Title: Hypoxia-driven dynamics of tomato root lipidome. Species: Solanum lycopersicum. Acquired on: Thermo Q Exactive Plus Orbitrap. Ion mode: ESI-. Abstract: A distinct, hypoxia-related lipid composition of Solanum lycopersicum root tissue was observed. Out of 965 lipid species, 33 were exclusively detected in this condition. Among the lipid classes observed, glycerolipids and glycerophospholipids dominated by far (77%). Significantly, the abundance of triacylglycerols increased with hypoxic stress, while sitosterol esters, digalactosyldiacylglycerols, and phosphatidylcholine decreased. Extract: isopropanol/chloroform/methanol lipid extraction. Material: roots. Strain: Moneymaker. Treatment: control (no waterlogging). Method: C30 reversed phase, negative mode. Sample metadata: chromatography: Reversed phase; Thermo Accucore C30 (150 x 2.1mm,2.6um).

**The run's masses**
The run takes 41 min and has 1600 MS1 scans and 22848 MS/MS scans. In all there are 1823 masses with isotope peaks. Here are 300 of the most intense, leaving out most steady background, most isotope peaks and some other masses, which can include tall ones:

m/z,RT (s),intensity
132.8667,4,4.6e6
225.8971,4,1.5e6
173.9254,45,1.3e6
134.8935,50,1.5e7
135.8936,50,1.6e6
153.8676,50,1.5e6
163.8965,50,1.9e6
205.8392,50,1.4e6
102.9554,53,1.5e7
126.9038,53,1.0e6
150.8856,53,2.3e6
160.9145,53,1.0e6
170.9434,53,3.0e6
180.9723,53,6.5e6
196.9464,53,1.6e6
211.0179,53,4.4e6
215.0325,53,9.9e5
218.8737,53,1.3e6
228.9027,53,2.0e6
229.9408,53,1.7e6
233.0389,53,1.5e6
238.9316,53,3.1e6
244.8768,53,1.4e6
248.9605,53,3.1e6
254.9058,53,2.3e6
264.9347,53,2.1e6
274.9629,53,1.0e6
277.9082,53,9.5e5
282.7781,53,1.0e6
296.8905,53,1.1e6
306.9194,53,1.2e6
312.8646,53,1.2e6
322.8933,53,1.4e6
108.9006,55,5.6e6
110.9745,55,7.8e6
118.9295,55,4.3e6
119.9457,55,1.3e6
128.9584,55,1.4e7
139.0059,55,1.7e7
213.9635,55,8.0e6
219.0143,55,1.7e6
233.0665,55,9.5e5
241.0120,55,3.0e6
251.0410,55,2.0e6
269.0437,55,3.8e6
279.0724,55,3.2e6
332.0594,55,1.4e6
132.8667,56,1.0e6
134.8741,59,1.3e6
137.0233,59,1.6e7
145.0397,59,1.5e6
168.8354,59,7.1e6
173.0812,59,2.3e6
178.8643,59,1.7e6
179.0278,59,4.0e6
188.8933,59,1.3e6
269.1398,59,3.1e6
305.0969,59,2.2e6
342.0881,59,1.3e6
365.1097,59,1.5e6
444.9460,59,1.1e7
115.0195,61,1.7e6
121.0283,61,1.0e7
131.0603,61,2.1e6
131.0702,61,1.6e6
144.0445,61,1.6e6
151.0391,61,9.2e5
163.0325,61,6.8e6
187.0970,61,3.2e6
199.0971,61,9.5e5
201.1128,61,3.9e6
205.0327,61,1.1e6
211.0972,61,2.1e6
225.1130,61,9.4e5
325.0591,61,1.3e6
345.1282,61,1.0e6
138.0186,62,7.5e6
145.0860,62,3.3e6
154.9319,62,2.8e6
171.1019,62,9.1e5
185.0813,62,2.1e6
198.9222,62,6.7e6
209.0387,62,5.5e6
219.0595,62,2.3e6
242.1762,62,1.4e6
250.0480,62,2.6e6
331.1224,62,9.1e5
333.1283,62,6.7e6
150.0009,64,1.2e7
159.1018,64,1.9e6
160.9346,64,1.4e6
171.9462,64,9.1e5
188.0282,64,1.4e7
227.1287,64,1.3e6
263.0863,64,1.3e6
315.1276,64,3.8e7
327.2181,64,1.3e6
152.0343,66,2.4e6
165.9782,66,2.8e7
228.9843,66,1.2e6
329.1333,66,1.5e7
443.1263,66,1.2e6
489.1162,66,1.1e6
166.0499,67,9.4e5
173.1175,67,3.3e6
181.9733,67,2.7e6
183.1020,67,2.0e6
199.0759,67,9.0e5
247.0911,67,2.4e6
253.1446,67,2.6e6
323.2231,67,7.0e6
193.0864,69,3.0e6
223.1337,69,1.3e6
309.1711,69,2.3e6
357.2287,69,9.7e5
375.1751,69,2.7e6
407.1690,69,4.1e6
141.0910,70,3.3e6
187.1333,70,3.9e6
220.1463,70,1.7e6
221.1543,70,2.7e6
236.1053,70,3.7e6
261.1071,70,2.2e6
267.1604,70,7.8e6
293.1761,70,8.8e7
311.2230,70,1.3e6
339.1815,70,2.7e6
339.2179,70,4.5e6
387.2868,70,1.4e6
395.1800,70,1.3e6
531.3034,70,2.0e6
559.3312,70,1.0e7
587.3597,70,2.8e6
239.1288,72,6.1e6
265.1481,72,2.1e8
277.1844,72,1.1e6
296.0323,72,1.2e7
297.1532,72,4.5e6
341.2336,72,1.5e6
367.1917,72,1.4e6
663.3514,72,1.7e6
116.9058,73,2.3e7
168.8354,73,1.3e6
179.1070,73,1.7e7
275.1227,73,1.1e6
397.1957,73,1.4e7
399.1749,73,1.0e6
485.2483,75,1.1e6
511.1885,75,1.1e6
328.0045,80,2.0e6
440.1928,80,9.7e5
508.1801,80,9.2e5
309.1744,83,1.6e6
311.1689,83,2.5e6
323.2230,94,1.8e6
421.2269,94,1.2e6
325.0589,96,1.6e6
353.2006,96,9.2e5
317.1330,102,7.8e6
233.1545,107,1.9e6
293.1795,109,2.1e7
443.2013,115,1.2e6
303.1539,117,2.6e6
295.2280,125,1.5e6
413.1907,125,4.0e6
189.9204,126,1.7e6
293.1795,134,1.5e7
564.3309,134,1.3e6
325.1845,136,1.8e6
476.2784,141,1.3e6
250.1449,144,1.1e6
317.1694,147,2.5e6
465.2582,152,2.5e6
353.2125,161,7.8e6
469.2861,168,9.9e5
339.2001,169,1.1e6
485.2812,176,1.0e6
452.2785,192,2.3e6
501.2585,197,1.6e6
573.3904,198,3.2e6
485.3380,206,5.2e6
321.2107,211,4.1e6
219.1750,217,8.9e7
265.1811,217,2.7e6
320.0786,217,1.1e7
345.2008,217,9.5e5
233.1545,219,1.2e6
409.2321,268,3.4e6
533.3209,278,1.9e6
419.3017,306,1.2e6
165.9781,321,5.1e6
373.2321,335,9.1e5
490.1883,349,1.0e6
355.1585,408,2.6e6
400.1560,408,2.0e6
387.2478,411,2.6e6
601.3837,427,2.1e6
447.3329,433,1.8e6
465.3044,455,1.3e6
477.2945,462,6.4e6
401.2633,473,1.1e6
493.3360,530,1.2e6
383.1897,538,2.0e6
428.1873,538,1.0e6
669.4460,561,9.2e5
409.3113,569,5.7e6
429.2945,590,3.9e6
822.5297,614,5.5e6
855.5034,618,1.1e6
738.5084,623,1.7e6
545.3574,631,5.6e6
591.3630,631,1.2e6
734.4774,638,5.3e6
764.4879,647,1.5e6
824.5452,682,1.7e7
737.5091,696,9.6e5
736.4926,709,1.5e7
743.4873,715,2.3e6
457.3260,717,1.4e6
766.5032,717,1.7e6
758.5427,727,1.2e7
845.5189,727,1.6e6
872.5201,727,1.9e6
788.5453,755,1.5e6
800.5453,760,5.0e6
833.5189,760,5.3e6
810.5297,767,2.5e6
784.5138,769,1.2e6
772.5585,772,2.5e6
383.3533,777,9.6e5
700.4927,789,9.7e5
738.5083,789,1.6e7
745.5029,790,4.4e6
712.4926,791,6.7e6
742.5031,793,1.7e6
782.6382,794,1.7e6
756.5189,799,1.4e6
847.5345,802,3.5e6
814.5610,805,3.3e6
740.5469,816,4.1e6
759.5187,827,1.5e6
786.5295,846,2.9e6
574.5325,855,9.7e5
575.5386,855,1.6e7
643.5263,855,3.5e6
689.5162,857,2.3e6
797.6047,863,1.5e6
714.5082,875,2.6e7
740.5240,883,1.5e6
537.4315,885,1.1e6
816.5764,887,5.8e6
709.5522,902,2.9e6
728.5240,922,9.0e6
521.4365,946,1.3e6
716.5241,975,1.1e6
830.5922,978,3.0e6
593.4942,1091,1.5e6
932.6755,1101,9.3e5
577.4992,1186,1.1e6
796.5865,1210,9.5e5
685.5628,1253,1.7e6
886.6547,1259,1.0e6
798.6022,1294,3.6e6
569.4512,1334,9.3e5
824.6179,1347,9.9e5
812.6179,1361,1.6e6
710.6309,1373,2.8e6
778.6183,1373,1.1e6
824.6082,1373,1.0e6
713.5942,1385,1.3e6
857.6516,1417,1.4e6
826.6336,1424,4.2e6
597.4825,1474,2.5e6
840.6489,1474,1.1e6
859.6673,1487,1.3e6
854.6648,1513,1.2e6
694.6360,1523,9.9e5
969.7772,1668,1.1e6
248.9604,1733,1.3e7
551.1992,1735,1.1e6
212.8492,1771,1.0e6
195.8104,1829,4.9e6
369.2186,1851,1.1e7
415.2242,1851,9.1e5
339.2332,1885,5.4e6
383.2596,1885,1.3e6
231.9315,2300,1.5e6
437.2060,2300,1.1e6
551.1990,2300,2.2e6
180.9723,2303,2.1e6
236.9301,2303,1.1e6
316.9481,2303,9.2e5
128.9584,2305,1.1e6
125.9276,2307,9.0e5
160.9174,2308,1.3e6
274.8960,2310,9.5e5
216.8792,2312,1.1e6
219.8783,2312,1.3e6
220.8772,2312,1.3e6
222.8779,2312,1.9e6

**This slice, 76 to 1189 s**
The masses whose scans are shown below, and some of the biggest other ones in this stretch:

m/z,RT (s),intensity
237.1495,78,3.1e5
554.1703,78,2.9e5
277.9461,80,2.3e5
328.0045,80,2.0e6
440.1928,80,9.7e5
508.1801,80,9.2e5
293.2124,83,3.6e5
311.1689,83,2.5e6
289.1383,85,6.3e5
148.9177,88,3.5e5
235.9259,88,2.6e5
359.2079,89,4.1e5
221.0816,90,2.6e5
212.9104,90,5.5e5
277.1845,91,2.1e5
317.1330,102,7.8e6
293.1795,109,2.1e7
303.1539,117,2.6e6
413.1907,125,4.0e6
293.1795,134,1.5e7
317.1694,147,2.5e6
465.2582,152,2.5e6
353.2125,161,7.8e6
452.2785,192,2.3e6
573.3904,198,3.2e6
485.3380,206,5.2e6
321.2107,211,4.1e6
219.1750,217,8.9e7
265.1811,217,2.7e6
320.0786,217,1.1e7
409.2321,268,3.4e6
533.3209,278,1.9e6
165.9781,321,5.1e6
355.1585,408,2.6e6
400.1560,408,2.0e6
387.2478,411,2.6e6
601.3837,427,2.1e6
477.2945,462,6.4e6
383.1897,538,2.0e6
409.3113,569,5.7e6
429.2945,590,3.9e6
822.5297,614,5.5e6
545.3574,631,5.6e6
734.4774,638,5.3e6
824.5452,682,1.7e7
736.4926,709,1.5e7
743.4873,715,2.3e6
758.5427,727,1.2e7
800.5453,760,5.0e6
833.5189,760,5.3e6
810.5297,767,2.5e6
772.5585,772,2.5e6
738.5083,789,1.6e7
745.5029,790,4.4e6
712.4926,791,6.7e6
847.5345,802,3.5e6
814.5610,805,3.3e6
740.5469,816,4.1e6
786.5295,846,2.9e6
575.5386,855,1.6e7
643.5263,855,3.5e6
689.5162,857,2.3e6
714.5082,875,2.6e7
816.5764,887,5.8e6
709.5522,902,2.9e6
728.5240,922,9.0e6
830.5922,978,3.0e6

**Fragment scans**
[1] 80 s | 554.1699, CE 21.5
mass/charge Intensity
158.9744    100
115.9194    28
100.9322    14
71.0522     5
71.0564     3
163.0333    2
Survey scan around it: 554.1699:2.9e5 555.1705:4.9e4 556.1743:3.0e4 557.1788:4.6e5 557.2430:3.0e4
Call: Candidate ion formulas, none certain: C17H36N3O13S2- 0.38.

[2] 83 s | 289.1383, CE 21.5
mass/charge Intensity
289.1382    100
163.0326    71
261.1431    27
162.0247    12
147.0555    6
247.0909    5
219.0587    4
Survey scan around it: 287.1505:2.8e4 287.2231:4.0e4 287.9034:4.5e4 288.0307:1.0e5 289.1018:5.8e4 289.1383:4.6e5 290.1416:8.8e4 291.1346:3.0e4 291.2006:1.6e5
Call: Likely formula C16H22N2OS ([M-H]-, ion C16H21N2OS-). (p = 0.89).
Assigned peaks: 147.0555 = C8H7N2O- (loss of C8H14S); 163.0326 = C8H7N2S- (loss of C8H14O); 219.0587 = C11H11N2OS- (loss of C5H10); 247.0909 = C13H15N2OS- (loss of C3H6); 261.1431 = C15H21N2S- (loss of CO); 289.1382 = C16H21N2OS- precursor

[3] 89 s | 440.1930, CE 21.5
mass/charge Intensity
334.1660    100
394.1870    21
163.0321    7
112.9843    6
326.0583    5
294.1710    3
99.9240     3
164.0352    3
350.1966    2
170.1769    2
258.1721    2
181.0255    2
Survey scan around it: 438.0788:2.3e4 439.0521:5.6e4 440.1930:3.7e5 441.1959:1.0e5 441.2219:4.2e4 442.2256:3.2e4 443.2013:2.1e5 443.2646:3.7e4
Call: The ion is C21H30NO9-. (p = 1.00).
Assigned peaks: 334.1660 = C18H24NO5- (loss of C3H6O4); 394.1870 = C20H28NO7- (loss of CH2O2)

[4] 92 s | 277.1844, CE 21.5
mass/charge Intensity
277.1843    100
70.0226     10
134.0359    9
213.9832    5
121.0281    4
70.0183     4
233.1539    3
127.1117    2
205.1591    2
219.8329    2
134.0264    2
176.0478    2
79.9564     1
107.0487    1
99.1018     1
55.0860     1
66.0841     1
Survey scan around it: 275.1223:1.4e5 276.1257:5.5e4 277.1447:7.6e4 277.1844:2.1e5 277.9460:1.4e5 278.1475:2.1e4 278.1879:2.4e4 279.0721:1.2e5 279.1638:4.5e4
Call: Tentative composition C14H29O3S-. This scan alone may not settle the call.

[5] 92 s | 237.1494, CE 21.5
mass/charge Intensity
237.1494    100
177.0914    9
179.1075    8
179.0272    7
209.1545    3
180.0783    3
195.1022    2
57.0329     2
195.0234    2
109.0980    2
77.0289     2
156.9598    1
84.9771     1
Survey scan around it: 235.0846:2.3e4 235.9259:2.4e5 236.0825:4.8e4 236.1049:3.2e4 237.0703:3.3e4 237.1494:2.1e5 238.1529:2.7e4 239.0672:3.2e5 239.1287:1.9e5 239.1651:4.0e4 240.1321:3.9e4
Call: Likely formula C14H22O3 ([M-H]-, ion C14H21O3-). (p = 0.83).
Assigned peaks: 177.0914 = C11H13O2- (loss of C3H8O); 179.1075 = C11H15O2- (loss of C3H6O); 180.0783 = C10H12O3-•; 195.1022 = C11H15O3- (loss of C3H6); 209.1545 = C13H21O2- (loss of CO); 237.1494 = C14H21O3- precursor

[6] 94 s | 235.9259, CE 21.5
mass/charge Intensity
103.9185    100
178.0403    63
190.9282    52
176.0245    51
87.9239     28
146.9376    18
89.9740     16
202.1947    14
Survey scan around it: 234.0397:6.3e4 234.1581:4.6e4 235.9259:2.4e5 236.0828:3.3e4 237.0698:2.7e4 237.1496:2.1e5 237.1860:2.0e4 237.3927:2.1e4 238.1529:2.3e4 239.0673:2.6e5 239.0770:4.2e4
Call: Likely inorganic or metal-containing ion. (p = 0.80)

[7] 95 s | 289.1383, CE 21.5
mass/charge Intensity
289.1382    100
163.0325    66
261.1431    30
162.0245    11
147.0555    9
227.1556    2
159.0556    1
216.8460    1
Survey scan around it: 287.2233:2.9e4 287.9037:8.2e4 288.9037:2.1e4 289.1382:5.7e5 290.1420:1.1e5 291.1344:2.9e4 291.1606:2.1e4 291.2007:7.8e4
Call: Likely formula C16H22N2OS ([M-H]-, ion C16H21N2OS-). (p = 0.89).
Assigned peaks: 147.0555 = C8H7N2O- (loss of C8H14S); 163.0325 = C8H7N2S- (loss of C8H14O); 261.1431 = C15H21N2S- (loss of CO); 289.1382 = C16H21N2OS- precursor

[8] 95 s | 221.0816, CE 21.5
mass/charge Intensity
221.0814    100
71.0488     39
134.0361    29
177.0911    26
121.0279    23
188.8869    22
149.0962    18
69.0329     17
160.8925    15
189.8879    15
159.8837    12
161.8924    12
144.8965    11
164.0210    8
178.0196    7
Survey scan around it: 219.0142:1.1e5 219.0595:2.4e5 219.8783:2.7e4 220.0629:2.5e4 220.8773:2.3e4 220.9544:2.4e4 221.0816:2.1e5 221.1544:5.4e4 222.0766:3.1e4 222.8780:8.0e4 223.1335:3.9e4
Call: Tentatively Monobutyl phthalate, CCCCOC(=O)c1ccccc1C(=O)O (C12H14O4, [M-H]-).

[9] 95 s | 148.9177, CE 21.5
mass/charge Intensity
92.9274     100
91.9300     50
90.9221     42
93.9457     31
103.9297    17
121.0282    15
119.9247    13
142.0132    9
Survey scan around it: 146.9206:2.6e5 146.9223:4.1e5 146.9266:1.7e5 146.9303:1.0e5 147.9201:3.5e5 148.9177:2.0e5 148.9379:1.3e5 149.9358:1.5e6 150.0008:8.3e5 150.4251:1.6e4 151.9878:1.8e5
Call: Likely inorganic or metal-containing ion. (p = 0.80)

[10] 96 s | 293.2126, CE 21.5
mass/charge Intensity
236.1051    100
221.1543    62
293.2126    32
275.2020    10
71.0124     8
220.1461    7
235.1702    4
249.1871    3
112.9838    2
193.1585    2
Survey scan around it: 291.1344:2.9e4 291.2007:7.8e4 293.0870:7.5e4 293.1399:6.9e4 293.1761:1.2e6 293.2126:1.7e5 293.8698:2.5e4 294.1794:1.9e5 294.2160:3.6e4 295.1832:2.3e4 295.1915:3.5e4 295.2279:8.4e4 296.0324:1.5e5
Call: Likely formula C18H30O3 ([M-H]-, ion C18H29O3-). The spectrum may be mixed.

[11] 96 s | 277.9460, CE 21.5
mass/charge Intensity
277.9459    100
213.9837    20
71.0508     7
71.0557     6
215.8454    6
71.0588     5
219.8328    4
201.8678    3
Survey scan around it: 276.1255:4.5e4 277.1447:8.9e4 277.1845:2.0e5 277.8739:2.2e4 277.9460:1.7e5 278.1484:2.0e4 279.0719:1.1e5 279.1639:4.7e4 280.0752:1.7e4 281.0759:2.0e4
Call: Likely inorganic or metal-containing ion. This scan alone may not settle the call. (p = 0.78)

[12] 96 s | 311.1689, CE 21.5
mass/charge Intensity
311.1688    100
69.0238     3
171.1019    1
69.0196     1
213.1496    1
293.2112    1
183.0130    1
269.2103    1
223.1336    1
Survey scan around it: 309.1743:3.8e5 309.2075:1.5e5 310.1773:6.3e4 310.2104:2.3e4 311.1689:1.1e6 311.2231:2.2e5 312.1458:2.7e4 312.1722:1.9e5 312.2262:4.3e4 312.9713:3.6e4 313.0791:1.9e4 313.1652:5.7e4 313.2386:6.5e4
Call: Tentative composition C17H27O3S-. This scan alone may not settle the call.

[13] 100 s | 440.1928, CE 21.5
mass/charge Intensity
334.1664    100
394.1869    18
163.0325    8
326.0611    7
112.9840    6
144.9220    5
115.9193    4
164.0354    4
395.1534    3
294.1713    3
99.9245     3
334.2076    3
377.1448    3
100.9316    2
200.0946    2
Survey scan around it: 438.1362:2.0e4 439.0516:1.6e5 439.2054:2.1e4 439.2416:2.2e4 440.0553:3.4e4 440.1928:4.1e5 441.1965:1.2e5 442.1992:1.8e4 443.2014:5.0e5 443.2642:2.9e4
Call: Tentative composition C21H30NO9-. This scan alone may not settle the call. (p = 0.72).
Assigned peaks: 334.1664 = C18H24NO5- (loss of C3H6O4); 394.1869 = C20H28NO7- (loss of CH2O2)

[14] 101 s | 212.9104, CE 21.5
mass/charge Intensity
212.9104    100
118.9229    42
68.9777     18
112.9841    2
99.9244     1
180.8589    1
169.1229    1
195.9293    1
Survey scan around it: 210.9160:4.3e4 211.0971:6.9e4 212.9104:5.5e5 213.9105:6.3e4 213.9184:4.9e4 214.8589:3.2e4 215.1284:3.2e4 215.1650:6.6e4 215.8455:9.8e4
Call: Likely inorganic or metal-containing ion. (p = 0.80)

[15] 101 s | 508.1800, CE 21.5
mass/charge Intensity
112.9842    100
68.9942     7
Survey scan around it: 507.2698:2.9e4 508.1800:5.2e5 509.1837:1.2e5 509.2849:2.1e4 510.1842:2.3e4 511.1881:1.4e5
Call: Tentative composition C22H29F3NO9-. This ion alone may not settle the call.

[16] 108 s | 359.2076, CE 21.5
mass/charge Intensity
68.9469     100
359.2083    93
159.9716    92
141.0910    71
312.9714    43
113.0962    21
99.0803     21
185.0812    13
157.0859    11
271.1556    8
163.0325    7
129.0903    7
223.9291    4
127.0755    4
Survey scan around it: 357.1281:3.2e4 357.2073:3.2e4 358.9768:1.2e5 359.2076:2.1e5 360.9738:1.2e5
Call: Tentative composition C18H31O7-. Some main peaks are unassigned, so the spectrum may be mixed.

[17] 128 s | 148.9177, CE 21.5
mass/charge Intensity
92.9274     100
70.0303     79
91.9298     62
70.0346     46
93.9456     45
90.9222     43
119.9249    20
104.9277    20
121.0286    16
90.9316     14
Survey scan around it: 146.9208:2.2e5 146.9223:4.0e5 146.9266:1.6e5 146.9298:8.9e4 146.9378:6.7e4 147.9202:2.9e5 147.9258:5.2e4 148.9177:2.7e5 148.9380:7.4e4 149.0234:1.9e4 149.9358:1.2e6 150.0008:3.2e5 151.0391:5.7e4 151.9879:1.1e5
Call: Likely inorganic or metal-containing ion. (p = 0.80)

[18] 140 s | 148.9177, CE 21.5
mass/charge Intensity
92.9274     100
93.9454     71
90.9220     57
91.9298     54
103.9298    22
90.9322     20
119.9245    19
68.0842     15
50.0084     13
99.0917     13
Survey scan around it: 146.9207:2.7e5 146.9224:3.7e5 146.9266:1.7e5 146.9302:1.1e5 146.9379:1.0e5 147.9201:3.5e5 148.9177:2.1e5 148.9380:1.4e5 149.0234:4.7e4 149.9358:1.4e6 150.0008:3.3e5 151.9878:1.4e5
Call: Likely inorganic or metal-containing ion. (p = 0.80)

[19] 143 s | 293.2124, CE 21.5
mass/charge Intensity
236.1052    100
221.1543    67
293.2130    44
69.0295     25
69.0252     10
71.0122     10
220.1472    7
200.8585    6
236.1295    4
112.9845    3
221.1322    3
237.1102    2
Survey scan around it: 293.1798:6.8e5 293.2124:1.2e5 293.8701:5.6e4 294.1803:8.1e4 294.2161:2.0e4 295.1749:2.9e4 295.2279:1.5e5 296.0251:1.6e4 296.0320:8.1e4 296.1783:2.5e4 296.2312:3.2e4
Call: The ion is C18H29O3-. This ion alone may not settle the call. The spectrum may be mixed.

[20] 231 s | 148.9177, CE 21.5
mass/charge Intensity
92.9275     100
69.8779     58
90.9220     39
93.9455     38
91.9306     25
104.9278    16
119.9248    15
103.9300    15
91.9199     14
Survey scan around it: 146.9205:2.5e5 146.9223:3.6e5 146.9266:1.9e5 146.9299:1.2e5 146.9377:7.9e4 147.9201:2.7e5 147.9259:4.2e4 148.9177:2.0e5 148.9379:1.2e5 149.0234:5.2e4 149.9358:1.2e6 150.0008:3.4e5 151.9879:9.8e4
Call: Likely inorganic or metal-containing ion. (p = 0.80)

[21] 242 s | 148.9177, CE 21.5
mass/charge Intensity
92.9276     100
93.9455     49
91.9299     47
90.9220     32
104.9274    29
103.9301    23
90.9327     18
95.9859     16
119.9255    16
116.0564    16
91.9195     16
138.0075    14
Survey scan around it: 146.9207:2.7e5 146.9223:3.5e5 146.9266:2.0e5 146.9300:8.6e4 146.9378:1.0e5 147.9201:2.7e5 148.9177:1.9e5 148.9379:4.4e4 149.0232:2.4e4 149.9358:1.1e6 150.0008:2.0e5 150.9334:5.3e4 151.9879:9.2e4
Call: Likely inorganic or metal-containing ion. (p = 0.80)

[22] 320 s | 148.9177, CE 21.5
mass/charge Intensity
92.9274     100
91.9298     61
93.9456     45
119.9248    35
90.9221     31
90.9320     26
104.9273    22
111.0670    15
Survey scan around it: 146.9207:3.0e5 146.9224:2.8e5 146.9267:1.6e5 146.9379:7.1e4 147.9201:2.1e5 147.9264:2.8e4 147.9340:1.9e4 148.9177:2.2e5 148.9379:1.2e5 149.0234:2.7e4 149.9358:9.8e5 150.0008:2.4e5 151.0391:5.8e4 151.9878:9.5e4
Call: Likely inorganic or metal-containing ion. (p = 0.80)

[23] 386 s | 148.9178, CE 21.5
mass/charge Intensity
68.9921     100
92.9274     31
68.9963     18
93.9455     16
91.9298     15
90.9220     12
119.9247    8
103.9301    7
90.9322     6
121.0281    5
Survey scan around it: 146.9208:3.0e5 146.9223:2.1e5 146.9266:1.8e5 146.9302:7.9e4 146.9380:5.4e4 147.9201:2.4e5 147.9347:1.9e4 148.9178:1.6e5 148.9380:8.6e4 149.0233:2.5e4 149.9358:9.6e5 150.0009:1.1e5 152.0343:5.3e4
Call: Likely inorganic or metal-containing ion. (p = 0.80)

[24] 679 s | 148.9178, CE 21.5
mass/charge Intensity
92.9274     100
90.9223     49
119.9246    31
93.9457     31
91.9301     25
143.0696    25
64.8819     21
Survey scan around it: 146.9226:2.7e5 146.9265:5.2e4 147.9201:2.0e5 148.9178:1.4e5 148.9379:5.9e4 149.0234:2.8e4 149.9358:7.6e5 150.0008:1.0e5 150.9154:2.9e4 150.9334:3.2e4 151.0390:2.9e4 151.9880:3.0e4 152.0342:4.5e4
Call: Likely inorganic or metal-containing ion. (p = 0.80)

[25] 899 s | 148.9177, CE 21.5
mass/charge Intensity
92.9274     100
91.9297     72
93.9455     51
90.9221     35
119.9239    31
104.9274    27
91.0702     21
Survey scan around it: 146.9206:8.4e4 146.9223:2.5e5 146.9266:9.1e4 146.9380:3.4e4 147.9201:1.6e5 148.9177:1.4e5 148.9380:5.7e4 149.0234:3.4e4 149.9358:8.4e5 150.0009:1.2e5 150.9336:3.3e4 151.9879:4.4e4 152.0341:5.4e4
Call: Likely inorganic or metal-containing ion. (p = 0.80)

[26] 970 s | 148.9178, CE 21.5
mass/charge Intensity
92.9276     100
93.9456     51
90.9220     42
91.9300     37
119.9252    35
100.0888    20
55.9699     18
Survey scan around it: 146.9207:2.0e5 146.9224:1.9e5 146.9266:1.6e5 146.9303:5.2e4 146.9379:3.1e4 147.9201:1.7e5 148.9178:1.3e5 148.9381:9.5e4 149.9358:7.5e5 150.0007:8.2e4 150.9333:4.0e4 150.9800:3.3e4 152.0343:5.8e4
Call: Likely inorganic or metal-containing ion. (p = 0.80)

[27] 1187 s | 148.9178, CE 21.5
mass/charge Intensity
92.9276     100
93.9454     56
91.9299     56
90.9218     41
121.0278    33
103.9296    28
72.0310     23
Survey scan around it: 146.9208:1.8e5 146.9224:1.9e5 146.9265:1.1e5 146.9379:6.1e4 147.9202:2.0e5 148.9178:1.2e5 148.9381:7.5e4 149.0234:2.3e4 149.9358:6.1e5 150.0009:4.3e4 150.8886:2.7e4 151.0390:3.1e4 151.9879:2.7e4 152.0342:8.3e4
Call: Likely inorganic or metal-containing ion. (p = 0.80)

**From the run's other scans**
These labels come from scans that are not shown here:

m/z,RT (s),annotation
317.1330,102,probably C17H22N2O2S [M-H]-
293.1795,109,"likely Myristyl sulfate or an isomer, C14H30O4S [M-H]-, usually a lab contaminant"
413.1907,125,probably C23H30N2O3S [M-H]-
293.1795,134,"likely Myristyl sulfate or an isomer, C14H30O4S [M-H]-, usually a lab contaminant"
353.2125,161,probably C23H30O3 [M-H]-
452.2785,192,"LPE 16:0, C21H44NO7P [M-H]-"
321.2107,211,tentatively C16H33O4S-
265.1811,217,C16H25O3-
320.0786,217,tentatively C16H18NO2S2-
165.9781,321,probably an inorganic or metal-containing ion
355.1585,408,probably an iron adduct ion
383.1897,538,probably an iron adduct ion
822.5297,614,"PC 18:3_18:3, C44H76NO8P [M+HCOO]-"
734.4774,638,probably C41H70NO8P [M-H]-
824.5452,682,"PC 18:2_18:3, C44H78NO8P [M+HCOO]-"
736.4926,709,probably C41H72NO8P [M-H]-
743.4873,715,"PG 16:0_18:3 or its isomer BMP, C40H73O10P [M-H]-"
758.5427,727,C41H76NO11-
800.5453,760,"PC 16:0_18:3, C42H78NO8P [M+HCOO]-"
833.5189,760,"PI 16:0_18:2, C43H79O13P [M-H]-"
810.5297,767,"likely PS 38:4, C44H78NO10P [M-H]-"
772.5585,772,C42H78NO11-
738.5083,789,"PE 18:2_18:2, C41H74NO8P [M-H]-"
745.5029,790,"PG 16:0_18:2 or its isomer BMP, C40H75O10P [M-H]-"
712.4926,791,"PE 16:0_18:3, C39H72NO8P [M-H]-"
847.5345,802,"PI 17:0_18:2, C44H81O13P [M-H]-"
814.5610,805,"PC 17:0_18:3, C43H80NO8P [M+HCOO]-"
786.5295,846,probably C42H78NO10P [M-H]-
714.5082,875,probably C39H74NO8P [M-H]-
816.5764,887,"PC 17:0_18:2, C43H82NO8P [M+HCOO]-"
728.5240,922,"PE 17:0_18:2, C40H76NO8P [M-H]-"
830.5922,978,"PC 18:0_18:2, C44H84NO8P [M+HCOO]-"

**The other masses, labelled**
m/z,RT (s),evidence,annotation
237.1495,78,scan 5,probably C14H22O3 [M-H]-
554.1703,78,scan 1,unassigned
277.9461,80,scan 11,probably an inorganic or metal-containing ion
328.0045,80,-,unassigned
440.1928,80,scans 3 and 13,C21H30NO9-
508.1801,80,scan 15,tentatively C22H29F3NO9-
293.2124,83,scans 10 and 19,probably C18H30O3 [M-H]- (the spectrum may be mixed)
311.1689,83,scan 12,tentatively C17H27O3S-
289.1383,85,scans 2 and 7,probably C16H22N2OS [M-H]-
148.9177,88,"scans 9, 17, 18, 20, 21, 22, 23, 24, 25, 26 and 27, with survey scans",probably an isotope peak of 146.9223
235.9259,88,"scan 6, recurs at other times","probably an inorganic or metal-containing ion (perhaps background, or a peak's tail)"
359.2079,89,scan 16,tentatively C18H31O7- (the spectrum may be mixed)
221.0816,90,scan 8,"tentatively Monobutyl phthalate, C12H14O4 [M-H]-, usually a lab contaminant"
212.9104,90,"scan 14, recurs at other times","probably an inorganic or metal-containing ion (perhaps background, or a peak's tail)"
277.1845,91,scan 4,tentatively C14H29O3S-
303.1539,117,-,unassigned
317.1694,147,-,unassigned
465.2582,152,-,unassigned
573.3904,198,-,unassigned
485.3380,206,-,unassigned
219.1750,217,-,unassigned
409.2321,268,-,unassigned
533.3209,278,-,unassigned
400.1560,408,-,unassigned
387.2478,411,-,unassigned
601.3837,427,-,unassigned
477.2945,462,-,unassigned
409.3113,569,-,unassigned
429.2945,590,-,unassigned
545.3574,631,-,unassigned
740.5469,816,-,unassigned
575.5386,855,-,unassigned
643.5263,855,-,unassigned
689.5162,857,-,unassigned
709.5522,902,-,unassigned